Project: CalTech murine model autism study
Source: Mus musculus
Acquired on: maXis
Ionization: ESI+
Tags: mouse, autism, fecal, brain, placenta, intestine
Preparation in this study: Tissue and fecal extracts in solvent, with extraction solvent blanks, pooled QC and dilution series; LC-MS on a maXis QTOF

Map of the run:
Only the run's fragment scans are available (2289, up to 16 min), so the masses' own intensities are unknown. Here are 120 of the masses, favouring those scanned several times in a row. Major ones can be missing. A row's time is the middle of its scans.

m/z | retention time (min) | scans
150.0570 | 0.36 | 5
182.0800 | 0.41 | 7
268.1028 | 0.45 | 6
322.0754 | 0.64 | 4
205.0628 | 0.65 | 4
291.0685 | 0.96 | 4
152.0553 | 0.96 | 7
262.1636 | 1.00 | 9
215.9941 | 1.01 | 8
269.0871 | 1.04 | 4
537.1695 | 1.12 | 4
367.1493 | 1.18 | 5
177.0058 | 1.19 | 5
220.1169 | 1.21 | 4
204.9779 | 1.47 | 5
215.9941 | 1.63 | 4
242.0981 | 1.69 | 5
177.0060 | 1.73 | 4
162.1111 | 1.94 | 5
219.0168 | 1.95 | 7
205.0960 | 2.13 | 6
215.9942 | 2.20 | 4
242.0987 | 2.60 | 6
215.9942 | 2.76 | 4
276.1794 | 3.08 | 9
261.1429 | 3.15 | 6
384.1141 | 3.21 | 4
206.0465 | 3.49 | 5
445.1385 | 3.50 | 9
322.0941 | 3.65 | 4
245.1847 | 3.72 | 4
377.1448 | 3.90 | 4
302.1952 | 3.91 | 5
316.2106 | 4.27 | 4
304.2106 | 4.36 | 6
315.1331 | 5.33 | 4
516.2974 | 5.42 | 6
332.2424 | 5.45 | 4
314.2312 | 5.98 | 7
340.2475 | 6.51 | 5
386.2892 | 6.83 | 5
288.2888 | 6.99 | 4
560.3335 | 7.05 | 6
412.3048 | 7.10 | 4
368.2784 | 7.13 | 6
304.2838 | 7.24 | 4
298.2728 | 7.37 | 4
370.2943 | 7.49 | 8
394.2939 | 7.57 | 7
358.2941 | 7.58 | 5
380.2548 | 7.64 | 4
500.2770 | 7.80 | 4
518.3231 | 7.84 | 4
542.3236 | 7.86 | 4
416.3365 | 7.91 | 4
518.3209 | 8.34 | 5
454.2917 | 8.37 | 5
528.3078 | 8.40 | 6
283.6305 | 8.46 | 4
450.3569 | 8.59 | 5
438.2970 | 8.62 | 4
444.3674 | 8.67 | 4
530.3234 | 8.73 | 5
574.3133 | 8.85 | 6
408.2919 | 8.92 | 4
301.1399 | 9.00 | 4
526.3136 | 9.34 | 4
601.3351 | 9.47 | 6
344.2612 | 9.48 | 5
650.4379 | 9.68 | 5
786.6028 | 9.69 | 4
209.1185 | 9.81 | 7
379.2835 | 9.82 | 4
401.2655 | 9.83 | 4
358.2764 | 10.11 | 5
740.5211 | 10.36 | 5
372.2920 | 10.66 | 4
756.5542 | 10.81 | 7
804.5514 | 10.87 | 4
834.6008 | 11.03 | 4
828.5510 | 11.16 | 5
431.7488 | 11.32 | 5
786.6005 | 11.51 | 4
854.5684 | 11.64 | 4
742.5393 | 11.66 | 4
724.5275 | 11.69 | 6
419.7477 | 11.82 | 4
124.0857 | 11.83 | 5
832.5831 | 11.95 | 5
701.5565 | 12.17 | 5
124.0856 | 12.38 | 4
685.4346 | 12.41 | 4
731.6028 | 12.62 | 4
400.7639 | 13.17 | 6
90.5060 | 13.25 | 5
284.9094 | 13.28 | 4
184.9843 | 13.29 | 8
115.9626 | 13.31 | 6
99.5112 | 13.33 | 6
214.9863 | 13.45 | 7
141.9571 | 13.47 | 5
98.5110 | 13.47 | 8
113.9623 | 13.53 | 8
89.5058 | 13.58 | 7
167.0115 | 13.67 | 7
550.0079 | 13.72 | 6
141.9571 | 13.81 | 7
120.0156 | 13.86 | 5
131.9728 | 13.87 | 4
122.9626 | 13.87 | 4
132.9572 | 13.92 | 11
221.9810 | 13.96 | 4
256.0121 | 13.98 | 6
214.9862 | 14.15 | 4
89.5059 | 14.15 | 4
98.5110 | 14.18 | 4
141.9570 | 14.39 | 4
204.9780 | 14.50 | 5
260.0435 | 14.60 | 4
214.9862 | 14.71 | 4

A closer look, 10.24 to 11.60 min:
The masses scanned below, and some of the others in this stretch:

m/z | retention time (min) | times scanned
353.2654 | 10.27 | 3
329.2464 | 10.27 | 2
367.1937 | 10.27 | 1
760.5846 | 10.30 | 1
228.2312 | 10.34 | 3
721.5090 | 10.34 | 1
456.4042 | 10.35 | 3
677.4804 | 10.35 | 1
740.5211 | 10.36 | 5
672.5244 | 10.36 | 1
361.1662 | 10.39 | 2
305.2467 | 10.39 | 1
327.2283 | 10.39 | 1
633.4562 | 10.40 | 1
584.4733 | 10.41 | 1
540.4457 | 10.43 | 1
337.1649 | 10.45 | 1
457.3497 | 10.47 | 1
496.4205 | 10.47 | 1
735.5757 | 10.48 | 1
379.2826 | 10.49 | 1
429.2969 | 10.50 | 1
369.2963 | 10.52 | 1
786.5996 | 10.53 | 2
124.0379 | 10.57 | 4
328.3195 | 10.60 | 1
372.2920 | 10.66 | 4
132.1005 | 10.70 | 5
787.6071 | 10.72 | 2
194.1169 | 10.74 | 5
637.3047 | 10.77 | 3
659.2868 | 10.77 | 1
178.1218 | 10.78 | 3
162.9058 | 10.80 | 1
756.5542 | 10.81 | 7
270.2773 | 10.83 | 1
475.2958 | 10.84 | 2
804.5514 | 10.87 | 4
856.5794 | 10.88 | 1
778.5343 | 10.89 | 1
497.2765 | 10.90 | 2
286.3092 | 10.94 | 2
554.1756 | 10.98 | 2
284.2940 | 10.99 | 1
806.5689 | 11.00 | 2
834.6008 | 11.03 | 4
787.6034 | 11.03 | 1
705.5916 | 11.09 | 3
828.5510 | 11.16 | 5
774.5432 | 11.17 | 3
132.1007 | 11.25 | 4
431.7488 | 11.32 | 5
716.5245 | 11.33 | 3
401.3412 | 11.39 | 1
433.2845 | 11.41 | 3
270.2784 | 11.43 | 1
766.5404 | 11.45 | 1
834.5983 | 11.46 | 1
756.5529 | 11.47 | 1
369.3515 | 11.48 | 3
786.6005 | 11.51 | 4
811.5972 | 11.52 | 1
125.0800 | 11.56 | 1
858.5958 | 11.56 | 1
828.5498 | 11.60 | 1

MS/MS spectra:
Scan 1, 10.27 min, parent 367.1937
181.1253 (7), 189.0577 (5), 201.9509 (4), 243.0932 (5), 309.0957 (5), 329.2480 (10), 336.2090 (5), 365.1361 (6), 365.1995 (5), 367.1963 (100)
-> No formula scored well. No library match.

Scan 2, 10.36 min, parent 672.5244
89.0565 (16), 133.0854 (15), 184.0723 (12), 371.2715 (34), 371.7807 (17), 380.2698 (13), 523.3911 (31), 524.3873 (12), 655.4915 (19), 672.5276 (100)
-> Low-mass fragments fit 133.0854 C6H13O3+. Possible markers: 133.0854 (polyethylene glycol unit). No formula scored well. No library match.

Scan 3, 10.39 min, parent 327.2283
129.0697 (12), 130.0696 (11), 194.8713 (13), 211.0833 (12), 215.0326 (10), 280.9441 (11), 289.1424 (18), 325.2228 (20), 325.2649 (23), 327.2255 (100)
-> Ion formula C20H32NaO2+; adduct and structure open. Another ion of the same compound would help confirm this.

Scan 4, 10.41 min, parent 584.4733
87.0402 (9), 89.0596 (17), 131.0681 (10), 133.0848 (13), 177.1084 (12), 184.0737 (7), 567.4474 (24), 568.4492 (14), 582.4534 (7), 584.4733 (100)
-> Best ion formula, uncertain: C30H66NO9+.

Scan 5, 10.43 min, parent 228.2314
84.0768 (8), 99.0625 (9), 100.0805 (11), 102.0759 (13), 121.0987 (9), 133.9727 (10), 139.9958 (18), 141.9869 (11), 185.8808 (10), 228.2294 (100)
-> Best ion formula, uncertain: C14H30NO+. May be an in-source fragment.

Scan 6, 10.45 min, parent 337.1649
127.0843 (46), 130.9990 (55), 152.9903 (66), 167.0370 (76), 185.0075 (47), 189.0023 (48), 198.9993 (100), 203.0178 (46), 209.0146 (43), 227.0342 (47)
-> No formula scored well. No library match.

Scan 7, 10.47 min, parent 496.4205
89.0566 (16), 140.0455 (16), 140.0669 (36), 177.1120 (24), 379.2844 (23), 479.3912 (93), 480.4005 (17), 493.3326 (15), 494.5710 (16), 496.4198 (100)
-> Best ion formula, uncertain: C26H58NO7+. This scan alone may not settle the call.

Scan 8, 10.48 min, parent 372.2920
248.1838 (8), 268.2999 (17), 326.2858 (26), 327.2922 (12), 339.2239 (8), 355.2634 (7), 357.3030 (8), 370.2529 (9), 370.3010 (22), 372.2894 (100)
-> Best ion formula, uncertain: C21H42NO2S+.

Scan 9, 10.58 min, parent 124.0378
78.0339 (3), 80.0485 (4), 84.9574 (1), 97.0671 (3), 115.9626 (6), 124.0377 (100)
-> Neutral losses: CO2 to 80.0485. Low-mass fragments fit 80.0485 C5H6N+, 78.0339 C5H4N+. No formula scored well. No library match.

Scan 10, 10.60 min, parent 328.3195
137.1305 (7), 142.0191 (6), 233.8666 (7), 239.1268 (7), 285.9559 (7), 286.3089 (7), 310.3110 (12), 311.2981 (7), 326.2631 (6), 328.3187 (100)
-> Best ion formula, uncertain: C20H42NO2+.

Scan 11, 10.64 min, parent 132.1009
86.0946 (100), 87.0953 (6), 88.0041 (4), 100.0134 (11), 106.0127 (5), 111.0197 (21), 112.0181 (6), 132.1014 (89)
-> Best ion formula, uncertain: C6H14NO2+. This scan alone may not settle the call.

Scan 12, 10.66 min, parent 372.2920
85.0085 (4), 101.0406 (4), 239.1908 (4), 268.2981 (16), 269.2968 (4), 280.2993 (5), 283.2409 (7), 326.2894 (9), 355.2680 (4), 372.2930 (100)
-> Best ion formula, uncertain: C21H42NO2S+.

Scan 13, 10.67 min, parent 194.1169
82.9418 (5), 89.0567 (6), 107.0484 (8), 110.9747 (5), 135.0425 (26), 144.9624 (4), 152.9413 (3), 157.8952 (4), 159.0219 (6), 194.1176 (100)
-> Ion formula C11H16NO2+; adduct and structure open.

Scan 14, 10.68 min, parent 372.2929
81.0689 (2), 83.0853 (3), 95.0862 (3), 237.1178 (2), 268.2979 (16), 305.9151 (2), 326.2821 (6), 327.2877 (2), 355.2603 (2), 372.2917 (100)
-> Best ion formula, uncertain: C21H42NO2S+.
Peak assignments:
  372.2917 = precursor
  268.2979 = C18H38N+
  83.0853 = C6H11+
  81.0689 = C6H9+
Possible structures for C21H41NO2S [M+H]+ (probability):
  2-(octadec-9-enylamino)-3-sulfanylpropanoic acid, CCCCCCCCC=CCCCCCCCCNC(CS)C(=O)O: 0.22
  other: 0.78

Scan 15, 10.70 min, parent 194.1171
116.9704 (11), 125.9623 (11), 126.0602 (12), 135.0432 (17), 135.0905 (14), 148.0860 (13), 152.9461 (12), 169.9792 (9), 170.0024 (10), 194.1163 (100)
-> Best ion formula, uncertain: C11H16NO2+.

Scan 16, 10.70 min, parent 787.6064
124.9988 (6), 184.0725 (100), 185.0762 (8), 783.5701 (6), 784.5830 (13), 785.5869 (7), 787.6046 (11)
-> Best ion formula, uncertain: C44H85NO8P+. What was isolated is the M+1 isotope of that ion.

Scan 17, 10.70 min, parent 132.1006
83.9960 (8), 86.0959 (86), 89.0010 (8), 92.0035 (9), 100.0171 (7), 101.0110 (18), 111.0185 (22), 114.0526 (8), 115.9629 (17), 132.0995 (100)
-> Neutral losses: CH2O2 to 86.0959. Low-mass fragments fit 86.0959 C5H12N+. Possible markers: 86.0959 (leucine or isoleucine immonium). No formula scored well. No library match.

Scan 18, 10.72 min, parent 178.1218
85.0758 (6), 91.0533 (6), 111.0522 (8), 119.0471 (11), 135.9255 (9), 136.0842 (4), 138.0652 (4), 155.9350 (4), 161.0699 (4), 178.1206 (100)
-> Ion formula C11H16NO+; adduct and structure open. This scan alone may not settle the call.

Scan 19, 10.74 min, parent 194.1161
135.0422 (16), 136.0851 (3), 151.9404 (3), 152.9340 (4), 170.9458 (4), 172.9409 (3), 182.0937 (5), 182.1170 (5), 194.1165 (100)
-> Best ion formula, uncertain: C11H16NO2+. This scan alone may not settle the call.

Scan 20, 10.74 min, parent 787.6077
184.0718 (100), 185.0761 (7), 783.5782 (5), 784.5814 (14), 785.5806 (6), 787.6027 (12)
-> Best ion formula, uncertain: C44H85NO8P+. What was isolated is the M+1 isotope of that ion.

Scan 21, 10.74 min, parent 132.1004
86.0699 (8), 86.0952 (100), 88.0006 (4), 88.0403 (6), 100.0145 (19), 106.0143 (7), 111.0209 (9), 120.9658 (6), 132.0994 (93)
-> Neutral losses: CH2O2 to 86.0952. Low-mass fragments fit 86.0952 C5H12N+, 86.0699 C3H8N3+. Possible markers: 86.0952 (leucine or isoleucine immonium). No formula scored well. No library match.

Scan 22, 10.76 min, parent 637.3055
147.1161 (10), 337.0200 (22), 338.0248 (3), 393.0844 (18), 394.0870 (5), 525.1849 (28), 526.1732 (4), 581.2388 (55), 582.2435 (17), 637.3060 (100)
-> Best ion formula, uncertain: C33H51O8P2+.
Peak assignments:
  637.3060 = precursor
  581.2388 = C29H43O8P2+ (C4H8 lost)
  393.0844 = C15H23O8P2+
  147.1161 = C11H15+
Possible structures for C33H50O8P2 [M+H]+ (probability):
  CC(C)(C)c1ccc(OP2(=O)OCC3(CO2)COP(=O)(Oc2ccc(C(C)(C)C)cc2C(C)(C)C)OC3)c(C(C)(C)C)c1: 0.28
  other: 0.72

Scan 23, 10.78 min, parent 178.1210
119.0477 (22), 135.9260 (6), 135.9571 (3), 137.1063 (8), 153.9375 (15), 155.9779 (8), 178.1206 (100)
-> Ion formula C11H16NO+; adduct and structure open. This scan alone may not settle the call.

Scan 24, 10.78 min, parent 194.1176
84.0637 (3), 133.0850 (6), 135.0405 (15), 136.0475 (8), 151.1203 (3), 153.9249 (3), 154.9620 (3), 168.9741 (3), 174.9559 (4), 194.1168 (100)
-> Ion formula C11H16NO2+; adduct and structure open. This scan alone may not settle the call.

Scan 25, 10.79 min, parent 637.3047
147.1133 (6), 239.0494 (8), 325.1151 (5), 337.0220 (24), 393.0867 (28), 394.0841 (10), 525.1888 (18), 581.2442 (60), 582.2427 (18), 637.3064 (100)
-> No formula scored well. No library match.

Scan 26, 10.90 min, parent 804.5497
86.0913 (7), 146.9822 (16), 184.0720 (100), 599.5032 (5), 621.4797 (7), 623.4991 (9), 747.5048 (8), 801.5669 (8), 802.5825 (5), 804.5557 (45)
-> Ion C46H79NO8P+, likely [M+H]+ of C46H78NO8P; structure open. Class: Glycerophospholipids.
Peak assignments:
  804.5557 = precursor
  621.4797 = C34H70O7P+
  184.0720 = C5H15NO4P+

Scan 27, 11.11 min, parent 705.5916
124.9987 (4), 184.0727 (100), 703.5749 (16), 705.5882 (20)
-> [M+H]+ of SM 34:0;O2, C39H81N2O6P (rule-based lipid annotation). Sum composition; the individual chains are not resolved.
Peak assignments:
  705.5882 = precursor
  184.0727 = C5H15NO4P+
  124.9987 = C2H6O4P+

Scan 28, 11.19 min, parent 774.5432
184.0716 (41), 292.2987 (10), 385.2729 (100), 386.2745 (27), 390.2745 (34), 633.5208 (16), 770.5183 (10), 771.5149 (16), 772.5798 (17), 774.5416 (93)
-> Ion formula C45H77NO7P+; adduct and structure open. Class: Glycerophospholipids.
Peak assignments:
  774.5416 = precursor
  633.5208 = C43H69O3+
  385.2729 = C25H37O3+
  292.2987 = C20H38N+
  184.0716 = C5H15NO4P+

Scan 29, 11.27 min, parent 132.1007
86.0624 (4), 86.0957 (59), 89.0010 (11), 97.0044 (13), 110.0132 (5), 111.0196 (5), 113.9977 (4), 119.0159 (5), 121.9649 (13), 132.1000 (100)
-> Ion C6H14NO2+, likely [M+H]+ of C6H13NO2; structure open. Class: Carboxylic acids and derivatives.
Peak assignments:
  132.1000 = precursor
  86.0957 = C5H12N+ (CH2O2 lost)
Possible structures for C6H13NO2 [M+H]+ (probability):
  Leucine, CC(C)CC(N)C(=O)O: 0.50
  Isoleucine, CCC(C)C(N)C(=O)O: 0.06
  other: 0.44

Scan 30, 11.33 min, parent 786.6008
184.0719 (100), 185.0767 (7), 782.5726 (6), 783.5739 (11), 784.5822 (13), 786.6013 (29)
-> [M+H]+ of PC 36:2, C44H84NO8P (rule-based lipid annotation).
Peak assignments:
  786.6013 = precursor
  184.0719 = C5H15NO4P+

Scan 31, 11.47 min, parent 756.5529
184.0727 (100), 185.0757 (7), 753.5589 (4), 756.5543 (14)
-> phosphatidylcholine; PC 34:3; C42H78NO8P; [M+H]+.
Peak assignments:
  756.5543 = precursor
  184.0727 = C5H15NO4P+

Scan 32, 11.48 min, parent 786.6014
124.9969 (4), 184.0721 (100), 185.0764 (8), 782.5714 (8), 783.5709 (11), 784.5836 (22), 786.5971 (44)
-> [M+H]+ of PC 36:2, C44H84NO8P (rule-based lipid annotation). Only the total of carbons and double bonds is known.
Peak assignments:
  786.5971 = precursor
  184.0721 = C5H15NO4P+

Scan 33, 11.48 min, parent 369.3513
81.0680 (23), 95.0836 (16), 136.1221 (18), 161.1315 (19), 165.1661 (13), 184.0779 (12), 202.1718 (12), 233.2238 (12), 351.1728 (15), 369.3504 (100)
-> Best ion formula, uncertain: C27H45+.

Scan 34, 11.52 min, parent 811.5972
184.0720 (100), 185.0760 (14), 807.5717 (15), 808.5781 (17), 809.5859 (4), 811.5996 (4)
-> A weak lead: PC 38:4, C46H84NO8P, [M+H]+. What was isolated is the M+1 isotope of that ion.

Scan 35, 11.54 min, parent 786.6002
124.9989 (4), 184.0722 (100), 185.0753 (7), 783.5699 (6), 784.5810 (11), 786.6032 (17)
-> Level 3: PC 36:2 | C44H84NO8P | [M+H]+. Sum composition; the individual chains are not resolved.
Peak assignments:
  786.6032 = precursor
  184.0722 = C5H15NO4P+
  124.9989 = C2H6O4P+

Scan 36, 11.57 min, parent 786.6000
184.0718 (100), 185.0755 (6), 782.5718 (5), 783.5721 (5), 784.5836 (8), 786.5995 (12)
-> Lipid: PC 36:2 (C44H84NO8P, [M+H]+). Sum composition; the individual chains are not resolved.
Peak assignments:
  786.5995 = precursor
  184.0718 = C5H15NO4P+

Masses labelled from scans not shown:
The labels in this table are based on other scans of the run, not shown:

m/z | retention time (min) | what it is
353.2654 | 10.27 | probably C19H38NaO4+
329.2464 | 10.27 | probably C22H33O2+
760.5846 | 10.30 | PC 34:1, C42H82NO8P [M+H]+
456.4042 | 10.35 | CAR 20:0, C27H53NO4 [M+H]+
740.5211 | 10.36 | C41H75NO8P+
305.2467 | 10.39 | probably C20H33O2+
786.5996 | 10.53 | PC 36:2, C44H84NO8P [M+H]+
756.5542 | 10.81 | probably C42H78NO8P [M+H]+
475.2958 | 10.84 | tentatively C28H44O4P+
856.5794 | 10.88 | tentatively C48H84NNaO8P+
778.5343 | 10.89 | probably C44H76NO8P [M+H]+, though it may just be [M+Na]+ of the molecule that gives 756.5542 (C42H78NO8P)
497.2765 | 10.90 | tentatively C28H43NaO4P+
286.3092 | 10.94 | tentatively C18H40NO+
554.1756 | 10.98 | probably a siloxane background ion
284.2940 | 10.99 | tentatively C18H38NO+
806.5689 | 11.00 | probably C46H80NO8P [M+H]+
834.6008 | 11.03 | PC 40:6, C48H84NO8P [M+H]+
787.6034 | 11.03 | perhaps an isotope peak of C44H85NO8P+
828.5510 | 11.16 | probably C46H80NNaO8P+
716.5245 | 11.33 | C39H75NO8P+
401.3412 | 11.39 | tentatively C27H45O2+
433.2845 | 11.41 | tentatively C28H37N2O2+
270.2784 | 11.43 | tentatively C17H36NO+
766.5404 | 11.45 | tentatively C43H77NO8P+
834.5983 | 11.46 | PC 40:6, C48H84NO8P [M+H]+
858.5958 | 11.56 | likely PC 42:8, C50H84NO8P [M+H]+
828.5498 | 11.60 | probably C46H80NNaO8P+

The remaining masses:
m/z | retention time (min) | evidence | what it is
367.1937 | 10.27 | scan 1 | no label
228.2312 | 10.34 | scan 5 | tentatively C14H30NO+
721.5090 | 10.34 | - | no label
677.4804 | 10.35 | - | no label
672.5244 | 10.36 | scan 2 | no label
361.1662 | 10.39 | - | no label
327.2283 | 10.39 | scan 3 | probably C20H32NaO2+
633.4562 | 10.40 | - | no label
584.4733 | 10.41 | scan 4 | tentatively C30H66NO9+
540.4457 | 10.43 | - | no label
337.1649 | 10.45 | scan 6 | no label
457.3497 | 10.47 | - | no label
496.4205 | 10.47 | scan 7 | tentatively C26H58NO7+
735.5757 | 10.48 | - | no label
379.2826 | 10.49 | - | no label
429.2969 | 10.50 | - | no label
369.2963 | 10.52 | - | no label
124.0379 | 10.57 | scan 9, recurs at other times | no label (perhaps background, or a peak's tail)
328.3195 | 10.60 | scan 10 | tentatively C20H42NO2+
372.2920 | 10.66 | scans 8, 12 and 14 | tentatively C21H42NO2S+
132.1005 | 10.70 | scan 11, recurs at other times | tentatively C6H14NO2+ (perhaps background, or a peak's tail)
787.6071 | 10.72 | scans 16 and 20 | perhaps an isotope peak of C44H85NO8P+
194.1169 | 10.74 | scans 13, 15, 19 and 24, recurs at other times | probably C11H16NO2+ (perhaps background, or a peak's tail)
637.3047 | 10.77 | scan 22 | tentatively C33H51O8P2+
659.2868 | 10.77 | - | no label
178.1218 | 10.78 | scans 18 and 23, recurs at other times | probably C11H16NO+ (perhaps background, or a peak's tail)
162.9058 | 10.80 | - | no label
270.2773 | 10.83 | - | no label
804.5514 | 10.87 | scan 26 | probably C46H78NO8P [M+H]+
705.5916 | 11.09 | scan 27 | SM 34:0;O2, C39H81N2O6P [M+H]+
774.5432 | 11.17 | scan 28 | C45H77NO7P+
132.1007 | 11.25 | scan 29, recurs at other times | probably C6H13NO2 [M+H]+ (perhaps background, or a peak's tail)
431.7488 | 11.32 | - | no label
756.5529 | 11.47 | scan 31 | PC 34:3, C42H78NO8P [M+H]+
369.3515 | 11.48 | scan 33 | tentatively C27H45+
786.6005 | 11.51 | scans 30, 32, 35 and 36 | PC 36:2, C44H84NO8P [M+H]+
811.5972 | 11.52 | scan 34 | perhaps an isotope peak of C46H85NO8P+
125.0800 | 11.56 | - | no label